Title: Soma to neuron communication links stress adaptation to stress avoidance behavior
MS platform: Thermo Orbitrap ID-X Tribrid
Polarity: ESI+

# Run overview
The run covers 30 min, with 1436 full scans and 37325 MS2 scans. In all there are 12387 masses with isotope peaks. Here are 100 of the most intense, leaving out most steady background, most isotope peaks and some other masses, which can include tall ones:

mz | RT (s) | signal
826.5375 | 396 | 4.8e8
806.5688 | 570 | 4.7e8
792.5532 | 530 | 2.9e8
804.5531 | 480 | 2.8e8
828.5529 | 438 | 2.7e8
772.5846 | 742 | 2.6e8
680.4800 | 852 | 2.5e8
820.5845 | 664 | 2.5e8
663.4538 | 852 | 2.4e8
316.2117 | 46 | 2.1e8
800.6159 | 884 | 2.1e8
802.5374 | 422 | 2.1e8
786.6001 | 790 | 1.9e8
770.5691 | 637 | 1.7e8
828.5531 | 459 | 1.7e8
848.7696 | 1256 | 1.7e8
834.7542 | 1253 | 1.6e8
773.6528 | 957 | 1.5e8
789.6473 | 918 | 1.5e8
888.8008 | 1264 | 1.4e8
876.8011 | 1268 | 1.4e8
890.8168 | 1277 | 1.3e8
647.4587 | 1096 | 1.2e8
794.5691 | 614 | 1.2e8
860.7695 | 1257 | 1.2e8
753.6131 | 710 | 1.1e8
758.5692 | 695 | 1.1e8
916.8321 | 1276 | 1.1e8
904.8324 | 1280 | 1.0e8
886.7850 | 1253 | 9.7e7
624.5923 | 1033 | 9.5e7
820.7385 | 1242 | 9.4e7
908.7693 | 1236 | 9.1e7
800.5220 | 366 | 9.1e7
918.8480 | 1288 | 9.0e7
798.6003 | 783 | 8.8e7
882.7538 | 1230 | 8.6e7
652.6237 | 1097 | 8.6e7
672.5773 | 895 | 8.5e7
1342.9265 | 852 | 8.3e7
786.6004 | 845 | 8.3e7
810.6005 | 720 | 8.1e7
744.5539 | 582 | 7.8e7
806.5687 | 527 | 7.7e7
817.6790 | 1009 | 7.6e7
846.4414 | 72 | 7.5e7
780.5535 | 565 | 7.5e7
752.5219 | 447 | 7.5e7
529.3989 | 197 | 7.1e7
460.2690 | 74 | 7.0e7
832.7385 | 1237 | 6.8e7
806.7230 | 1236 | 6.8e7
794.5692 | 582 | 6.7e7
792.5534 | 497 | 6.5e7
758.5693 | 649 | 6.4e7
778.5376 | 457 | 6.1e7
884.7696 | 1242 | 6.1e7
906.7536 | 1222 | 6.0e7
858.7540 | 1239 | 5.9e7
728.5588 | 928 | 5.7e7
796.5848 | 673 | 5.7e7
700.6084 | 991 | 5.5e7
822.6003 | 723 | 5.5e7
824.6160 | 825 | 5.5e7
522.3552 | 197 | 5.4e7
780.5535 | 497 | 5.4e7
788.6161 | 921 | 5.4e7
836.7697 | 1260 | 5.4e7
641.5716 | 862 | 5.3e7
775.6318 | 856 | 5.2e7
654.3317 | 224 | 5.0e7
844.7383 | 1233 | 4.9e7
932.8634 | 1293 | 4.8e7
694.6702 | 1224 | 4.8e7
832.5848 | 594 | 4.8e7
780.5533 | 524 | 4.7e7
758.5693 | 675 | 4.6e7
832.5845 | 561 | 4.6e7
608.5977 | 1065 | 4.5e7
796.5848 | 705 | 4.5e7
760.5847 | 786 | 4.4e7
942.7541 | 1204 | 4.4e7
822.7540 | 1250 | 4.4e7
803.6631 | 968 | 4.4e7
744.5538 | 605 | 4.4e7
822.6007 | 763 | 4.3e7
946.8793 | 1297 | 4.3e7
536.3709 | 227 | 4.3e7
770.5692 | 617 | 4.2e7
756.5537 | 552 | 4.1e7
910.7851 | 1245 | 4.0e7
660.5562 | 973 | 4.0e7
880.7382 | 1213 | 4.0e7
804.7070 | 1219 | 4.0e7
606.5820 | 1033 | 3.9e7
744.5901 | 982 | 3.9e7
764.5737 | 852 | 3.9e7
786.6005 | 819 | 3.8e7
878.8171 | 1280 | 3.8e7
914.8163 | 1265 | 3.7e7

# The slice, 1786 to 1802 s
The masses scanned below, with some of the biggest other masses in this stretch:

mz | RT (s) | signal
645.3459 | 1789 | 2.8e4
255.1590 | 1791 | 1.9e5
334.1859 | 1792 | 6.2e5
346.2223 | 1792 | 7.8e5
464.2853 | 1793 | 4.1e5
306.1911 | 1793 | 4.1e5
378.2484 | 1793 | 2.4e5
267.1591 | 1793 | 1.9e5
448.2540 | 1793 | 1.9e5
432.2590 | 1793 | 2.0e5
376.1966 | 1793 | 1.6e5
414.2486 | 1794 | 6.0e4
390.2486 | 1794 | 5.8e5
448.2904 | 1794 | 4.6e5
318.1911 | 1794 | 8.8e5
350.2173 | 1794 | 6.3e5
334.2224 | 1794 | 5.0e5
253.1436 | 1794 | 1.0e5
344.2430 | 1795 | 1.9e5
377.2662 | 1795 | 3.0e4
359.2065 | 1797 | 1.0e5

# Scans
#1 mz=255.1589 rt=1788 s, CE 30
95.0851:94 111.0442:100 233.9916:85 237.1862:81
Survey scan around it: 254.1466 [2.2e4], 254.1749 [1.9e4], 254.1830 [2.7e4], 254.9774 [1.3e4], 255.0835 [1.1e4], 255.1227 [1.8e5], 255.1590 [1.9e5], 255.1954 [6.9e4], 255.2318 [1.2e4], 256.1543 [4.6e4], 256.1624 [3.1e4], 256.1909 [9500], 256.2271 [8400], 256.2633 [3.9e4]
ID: Tentative composition C14H23O4+. Estimated probability 0.54. The spectrum may be mixed.
Peak formulas, by exact mass: 111.0442 C6H7O2+; 95.0851 C7H11+

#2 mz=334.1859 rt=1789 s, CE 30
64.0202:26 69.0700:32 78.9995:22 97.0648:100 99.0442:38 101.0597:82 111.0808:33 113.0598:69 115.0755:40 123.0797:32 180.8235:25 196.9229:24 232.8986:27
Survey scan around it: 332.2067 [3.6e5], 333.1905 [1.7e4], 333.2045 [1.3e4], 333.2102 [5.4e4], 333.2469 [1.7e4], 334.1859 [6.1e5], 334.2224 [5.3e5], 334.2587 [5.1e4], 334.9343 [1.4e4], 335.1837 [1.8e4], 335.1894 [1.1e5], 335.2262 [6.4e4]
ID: Likely formula C15H24O7 ([M+NH4]+, ion C15H28NO7+). Estimated probability 0.76. The spectrum may be mixed.
Peak formulas, by exact mass: 123.0797 C8H11O+; 115.0755 C6H11O2+; 113.0598 C6H9O2+; 111.0808 C7H11O+; 101.0597 C5H9O2+; 99.0442 C5H7O2+; 97.0648 C6H9O+; 69.0700 C5H9+

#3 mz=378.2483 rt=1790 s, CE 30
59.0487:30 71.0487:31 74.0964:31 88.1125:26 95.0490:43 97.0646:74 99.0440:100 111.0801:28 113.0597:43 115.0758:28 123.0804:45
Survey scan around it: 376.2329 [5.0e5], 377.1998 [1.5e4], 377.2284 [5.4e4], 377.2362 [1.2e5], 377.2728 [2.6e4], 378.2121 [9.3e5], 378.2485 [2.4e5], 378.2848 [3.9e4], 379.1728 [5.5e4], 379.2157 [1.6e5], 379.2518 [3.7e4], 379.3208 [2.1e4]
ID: Tentative composition C18H36NO7+. Estimated probability 0.68. The spectrum may be mixed.
Peak formulas, by exact mass: 123.0804 C8H11O+; 115.0758 C6H11O2+; 113.0597 C6H9O2+; 111.0801 C7H11O+; 99.0440 C5H7O2+; 97.0646 C6H9O+; 95.0490 C6H7O+; 88.1125 C5H14N+; 74.0964 C4H12N+; 71.0487 C4H7O+; 59.0487 C3H7O+

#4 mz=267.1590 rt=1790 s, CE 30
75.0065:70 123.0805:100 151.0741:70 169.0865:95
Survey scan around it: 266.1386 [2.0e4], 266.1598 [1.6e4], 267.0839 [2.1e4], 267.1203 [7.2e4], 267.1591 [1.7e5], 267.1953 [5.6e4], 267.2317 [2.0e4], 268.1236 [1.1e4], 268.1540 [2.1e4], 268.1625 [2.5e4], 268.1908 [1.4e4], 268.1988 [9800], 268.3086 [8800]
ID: Tentative composition C15H23O4+. Estimated probability 0.90. The spectrum may be mixed.
Peak formulas, by exact mass: 169.0865 C9H13O3+ loss of C6H10O; 123.0805 C8H11O+
Structure candidates for C15H22O4 [M+H]+, most likely first: CCC(C)(C)C(=O)OC1CC2CC1C1COC(=O)C21 0.18; CCC(C)(C)C(=O)OC1CC2CC1C1C(=O)OCC21 0.11; CCC(C)(C)C(=O)OC1C2CC3C1OC(=O)C3C2C 0.07; none of these 0.64

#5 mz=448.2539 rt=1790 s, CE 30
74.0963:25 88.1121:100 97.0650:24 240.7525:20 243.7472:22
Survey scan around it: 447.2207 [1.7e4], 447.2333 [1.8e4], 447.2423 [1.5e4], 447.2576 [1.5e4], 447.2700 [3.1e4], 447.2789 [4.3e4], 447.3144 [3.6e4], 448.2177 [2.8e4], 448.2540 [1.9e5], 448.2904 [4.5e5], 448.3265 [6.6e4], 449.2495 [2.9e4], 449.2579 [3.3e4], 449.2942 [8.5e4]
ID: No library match. No formula scored well. Low-mass fragments fit 97.0650 C6H9O+, 88.1121 C5H14N+, 74.0963 C4H12N+. The spectrum may be mixed.

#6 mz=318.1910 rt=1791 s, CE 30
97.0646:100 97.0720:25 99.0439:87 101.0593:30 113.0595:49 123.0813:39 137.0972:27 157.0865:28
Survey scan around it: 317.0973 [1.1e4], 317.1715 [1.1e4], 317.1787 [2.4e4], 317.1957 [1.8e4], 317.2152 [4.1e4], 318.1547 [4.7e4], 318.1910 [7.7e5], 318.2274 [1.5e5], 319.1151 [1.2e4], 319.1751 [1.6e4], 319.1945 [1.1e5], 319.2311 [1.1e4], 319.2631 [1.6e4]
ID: Tentative composition C15H28NO6+. Estimated probability 0.87.
Peak formulas, by exact mass: 157.0865 C8H13O3+; 113.0595 C6H9O2+; 101.0593 C5H9O2+; 99.0439 C5H7O2+; 97.0646 C6H9O+

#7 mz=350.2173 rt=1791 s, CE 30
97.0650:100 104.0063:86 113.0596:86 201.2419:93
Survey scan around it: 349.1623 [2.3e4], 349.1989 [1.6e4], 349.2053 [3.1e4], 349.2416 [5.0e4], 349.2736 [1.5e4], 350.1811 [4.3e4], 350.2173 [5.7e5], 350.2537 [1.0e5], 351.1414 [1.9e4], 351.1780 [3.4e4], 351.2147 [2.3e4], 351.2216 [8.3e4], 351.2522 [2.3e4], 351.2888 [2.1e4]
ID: Tentative composition C16H32NO7+. This scan alone may not settle the call. Estimated probability 0.77.
Peak formulas, by exact mass: 113.0596 C6H9O2+; 97.0650 C6H9O+

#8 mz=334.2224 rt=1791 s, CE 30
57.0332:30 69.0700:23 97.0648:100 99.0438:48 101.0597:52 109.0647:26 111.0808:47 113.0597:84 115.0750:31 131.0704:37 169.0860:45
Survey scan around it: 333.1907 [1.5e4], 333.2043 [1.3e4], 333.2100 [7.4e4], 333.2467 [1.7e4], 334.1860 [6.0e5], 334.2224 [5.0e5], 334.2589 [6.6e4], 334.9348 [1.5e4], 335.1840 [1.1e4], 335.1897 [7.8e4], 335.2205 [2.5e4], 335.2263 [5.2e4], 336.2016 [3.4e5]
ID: Likely formula C16H28O6 ([M+NH4]+, ion C16H32NO6+). Estimated probability 0.77. The spectrum may be mixed.
Peak formulas, by exact mass: 169.0860 C9H13O3+; 131.0704 C6H11O3+; 115.0750 C6H11O2+; 113.0597 C6H9O2+; 111.0808 C7H11O+; 109.0647 C7H9O+; 101.0597 C5H9O2+; 99.0438 C5H7O2+; 97.0648 C6H9O+; 69.0700 C5H9+; 57.0332 C3H5O+

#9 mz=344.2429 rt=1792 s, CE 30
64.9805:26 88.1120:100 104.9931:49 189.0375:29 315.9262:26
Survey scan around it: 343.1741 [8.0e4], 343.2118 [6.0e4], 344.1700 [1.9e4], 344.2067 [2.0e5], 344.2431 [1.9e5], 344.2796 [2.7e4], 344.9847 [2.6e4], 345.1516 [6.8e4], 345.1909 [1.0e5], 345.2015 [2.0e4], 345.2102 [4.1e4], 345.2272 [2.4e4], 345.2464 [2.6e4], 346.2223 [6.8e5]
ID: Composition C18H34NO5+; not identified further. This scan alone may not settle the call. Some main peaks are unassigned, so the spectrum may be mixed. The spectrum may be mixed.

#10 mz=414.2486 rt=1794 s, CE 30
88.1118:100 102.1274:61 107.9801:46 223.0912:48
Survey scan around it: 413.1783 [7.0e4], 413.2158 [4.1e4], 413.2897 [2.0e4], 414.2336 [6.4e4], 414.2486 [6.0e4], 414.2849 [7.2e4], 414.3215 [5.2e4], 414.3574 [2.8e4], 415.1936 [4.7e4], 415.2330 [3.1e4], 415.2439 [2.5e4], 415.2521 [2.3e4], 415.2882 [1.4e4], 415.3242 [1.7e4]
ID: Tentative composition C21H36NO7+. Another ion of the same compound would help confirm this. Estimated probability 0.75. The spectrum may be mixed.
Peak formulas, by exact mass: 102.1274 C6H16N+; 88.1118 C5H14N+

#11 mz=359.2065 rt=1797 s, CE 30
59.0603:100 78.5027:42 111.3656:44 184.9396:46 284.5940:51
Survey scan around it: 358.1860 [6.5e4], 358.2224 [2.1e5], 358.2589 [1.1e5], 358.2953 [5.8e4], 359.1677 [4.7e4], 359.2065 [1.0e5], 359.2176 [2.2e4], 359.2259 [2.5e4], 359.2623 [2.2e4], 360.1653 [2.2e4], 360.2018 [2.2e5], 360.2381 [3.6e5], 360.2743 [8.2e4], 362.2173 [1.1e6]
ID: Tentative composition C18H31O7+. Another ion of the same compound would help confirm this. Some main peaks are unassigned, so the spectrum may be mixed. The spectrum may be mixed.

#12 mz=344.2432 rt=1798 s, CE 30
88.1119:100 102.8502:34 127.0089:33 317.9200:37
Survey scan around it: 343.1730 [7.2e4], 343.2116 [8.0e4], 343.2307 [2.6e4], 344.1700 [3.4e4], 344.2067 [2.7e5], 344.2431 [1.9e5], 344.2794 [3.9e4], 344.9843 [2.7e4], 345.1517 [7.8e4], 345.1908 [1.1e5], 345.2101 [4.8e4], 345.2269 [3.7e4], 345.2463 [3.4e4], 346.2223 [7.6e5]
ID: Tentative composition C18H34NO5+. Some main peaks are unassigned, so the spectrum may be mixed. The spectrum may be mixed.

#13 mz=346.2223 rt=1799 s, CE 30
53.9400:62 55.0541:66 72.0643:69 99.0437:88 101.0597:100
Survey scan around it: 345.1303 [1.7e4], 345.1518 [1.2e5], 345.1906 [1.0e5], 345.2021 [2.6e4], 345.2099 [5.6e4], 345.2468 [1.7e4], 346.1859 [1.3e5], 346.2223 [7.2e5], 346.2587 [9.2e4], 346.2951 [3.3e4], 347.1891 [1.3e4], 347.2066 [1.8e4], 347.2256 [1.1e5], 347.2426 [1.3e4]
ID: Tentative composition C17H32NO6+. Estimated probability 0.90.
Peak formulas, by exact mass: 101.0597 C5H9O2+; 99.0437 C5H7O2+; 55.0541 C4H7+

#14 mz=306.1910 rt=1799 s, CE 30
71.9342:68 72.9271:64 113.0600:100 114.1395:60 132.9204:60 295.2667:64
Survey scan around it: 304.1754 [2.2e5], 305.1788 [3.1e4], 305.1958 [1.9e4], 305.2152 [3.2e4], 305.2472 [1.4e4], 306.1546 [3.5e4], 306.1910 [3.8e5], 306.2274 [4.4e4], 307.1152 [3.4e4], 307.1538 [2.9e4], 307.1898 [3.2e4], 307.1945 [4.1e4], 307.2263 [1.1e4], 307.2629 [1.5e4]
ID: Tentative composition C14H28NO6+. This scan alone may not settle the call. Some main peaks are unassigned, so the spectrum may be mixed.

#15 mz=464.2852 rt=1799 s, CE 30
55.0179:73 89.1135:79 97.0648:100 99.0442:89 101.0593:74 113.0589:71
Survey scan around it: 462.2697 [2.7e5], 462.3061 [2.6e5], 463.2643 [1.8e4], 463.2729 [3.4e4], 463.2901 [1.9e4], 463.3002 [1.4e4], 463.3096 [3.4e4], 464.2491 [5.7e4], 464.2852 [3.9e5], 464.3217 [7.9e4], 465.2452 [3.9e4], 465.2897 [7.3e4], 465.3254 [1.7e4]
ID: Tentative composition C22H42NO9+. Another ion of the same compound would help confirm this. Estimated probability 0.75.
Peak formulas, by exact mass: 113.0589 C6H9O2+; 101.0593 C5H9O2+; 99.0442 C5H7O2+; 97.0648 C6H9O+; 55.0179 C3H3O+

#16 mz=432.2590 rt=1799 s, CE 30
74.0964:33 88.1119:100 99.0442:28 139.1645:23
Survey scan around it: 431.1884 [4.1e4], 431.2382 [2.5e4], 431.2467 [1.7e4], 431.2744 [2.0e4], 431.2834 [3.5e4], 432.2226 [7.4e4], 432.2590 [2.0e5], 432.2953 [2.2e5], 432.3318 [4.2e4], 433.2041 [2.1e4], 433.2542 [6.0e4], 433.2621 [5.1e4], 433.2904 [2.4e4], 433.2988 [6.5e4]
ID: Tentative composition C21H38NO8+. This scan alone may not settle the call. Estimated probability 0.77. The spectrum may be mixed.
Peak formulas, by exact mass: 99.0442 C5H7O2+; 88.1119 C5H14N+; 74.0964 C4H12N+

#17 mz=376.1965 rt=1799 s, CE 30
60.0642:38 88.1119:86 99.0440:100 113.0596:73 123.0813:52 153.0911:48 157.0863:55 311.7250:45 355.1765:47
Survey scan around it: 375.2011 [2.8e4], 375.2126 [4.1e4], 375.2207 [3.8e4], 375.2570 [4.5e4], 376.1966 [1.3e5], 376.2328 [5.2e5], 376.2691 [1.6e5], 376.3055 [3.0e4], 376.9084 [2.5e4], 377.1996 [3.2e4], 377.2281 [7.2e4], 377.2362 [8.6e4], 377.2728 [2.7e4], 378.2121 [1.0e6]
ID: Tentative composition C17H30NO8+. Estimated probability 0.62. The spectrum may be mixed.
Peak formulas, by exact mass: 157.0863 C8H13O3+; 153.0911 C9H13O2+; 113.0596 C6H9O2+; 99.0440 C5H7O2+; 88.1119 C5H14N+

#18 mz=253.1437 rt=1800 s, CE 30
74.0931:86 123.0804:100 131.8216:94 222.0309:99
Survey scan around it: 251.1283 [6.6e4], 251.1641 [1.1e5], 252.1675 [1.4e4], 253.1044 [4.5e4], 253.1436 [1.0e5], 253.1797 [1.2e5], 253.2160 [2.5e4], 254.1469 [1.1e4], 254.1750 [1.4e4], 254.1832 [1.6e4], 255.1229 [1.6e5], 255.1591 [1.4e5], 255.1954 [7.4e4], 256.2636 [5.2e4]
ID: Tentative composition C14H21O4+. Another ion of the same compound would help confirm this. Some main peaks are unassigned, so the spectrum may be mixed. The spectrum may be mixed.

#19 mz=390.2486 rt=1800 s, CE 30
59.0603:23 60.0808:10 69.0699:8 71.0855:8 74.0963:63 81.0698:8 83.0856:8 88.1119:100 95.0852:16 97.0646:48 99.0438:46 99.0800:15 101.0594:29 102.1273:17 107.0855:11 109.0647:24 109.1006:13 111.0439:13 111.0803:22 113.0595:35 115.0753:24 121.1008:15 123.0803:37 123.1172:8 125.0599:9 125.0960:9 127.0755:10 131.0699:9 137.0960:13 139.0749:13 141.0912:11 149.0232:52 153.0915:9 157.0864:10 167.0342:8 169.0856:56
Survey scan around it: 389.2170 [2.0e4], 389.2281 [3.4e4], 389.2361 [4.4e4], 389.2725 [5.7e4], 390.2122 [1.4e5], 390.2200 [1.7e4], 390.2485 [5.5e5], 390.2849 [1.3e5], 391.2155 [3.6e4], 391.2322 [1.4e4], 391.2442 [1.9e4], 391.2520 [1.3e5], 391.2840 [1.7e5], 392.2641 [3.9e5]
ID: Tentative composition C19H36NO7+. This scan alone may not settle the call. Estimated probability 0.83.
Peak formulas, by exact mass: 169.0856 C9H13O3+; 167.0342 C8H7O4+; 157.0864 C8H13O3+; 153.0915 C9H13O2+; 149.0232 C8H5O3+; 141.0912 C8H13O2+; 139.0749 C8H11O2+; 137.0960 C9H13O+; 131.0699 C6H11O3+; 127.0755 C7H11O2+; 125.0960 C8H13O+; 125.0599 C7H9O2+; 123.1172 C9H15+; 123.0803 C8H11O+; 121.1008 C9H13+; 115.0753 C6H11O2+; 113.0595 C6H9O2+; 111.0803 C7H11O+; 111.0439 C6H7O2+; 109.1006 C8H13+; 109.0647 C7H9O+; 107.0855 C8H11+; 102.1273 C6H16N+; 101.0594 C5H9O2+; 99.0800 C6H11O+; 99.0438 C5H7O2+; 97.0646 C6H9O+; 95.0852 C7H11+; 88.1119 C5H14N+; 83.0856 C6H11+; 81.0698 C6H9+; 74.0963 C4H12N+; 71.0855 C5H11+; 69.0699 C5H9+; 60.0808 C3H10N+

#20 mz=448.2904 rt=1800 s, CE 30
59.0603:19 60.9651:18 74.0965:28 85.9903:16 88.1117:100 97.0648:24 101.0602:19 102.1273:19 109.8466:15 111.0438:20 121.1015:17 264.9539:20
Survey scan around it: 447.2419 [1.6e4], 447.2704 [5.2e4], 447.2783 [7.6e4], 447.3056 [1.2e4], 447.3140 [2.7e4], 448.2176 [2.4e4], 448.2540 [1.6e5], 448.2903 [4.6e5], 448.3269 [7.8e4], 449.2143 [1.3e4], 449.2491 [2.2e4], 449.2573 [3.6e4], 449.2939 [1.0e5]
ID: Composition C22H42NO8+; not identified further. This scan alone may not settle the call. Estimated probability 0.91.
Peak formulas, by exact mass: 121.1015 C9H13+; 111.0438 C6H7O2+; 101.0602 C5H9O2+; 97.0648 C6H9O+

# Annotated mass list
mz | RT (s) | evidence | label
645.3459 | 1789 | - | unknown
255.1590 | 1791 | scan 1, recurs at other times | tentatively C14H23O4+ (the spectrum may be mixed) (perhaps background, or a peak's tail)
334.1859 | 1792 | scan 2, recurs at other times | probably C15H24O7 [M+NH4]+ (the spectrum may be mixed) (perhaps background, or a peak's tail)
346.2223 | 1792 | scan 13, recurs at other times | tentatively C17H32NO6+ (perhaps background, or a peak's tail)
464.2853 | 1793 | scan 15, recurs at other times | tentatively C22H42NO9+ (perhaps background, or a peak's tail)
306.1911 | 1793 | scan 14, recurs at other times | tentatively C14H28NO6+ (the spectrum may be mixed) (perhaps background, or a peak's tail)
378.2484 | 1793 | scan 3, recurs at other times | tentatively C18H36NO7+ (the spectrum may be mixed) (perhaps background, or a peak's tail)
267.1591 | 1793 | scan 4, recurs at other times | tentatively C15H23O4+ (the spectrum may be mixed) (perhaps background, or a peak's tail)
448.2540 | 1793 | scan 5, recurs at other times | unknown (perhaps background, or a peak's tail)
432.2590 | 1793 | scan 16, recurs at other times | tentatively C21H38NO8+ (the spectrum may be mixed) (perhaps background, or a peak's tail)
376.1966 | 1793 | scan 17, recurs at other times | tentatively C17H30NO8+ (the spectrum may be mixed) (perhaps background, or a peak's tail)
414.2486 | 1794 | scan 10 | tentatively C21H36NO7+ (the spectrum may be mixed)
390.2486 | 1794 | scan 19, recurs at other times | tentatively C19H36NO7+ (perhaps background, or a peak's tail)
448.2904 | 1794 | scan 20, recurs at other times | probably C22H42NO8+ (perhaps background, or a peak's tail)
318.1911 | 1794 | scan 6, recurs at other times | tentatively C15H28NO6+ (perhaps background, or a peak's tail)
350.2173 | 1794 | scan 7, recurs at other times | tentatively C16H32NO7+ (perhaps background, or a peak's tail)
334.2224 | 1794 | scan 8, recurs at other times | probably C16H28O6 [M+NH4]+ (the spectrum may be mixed) (perhaps background, or a peak's tail)
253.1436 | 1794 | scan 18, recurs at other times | tentatively C14H21O4+ (the spectrum may be mixed) (perhaps background, or a peak's tail)
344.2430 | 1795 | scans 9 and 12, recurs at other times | probably C18H34NO5+ (the spectrum may be mixed) (perhaps background, or a peak's tail)
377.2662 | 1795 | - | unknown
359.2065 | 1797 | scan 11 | tentatively C18H31O7+ (the spectrum may be mixed)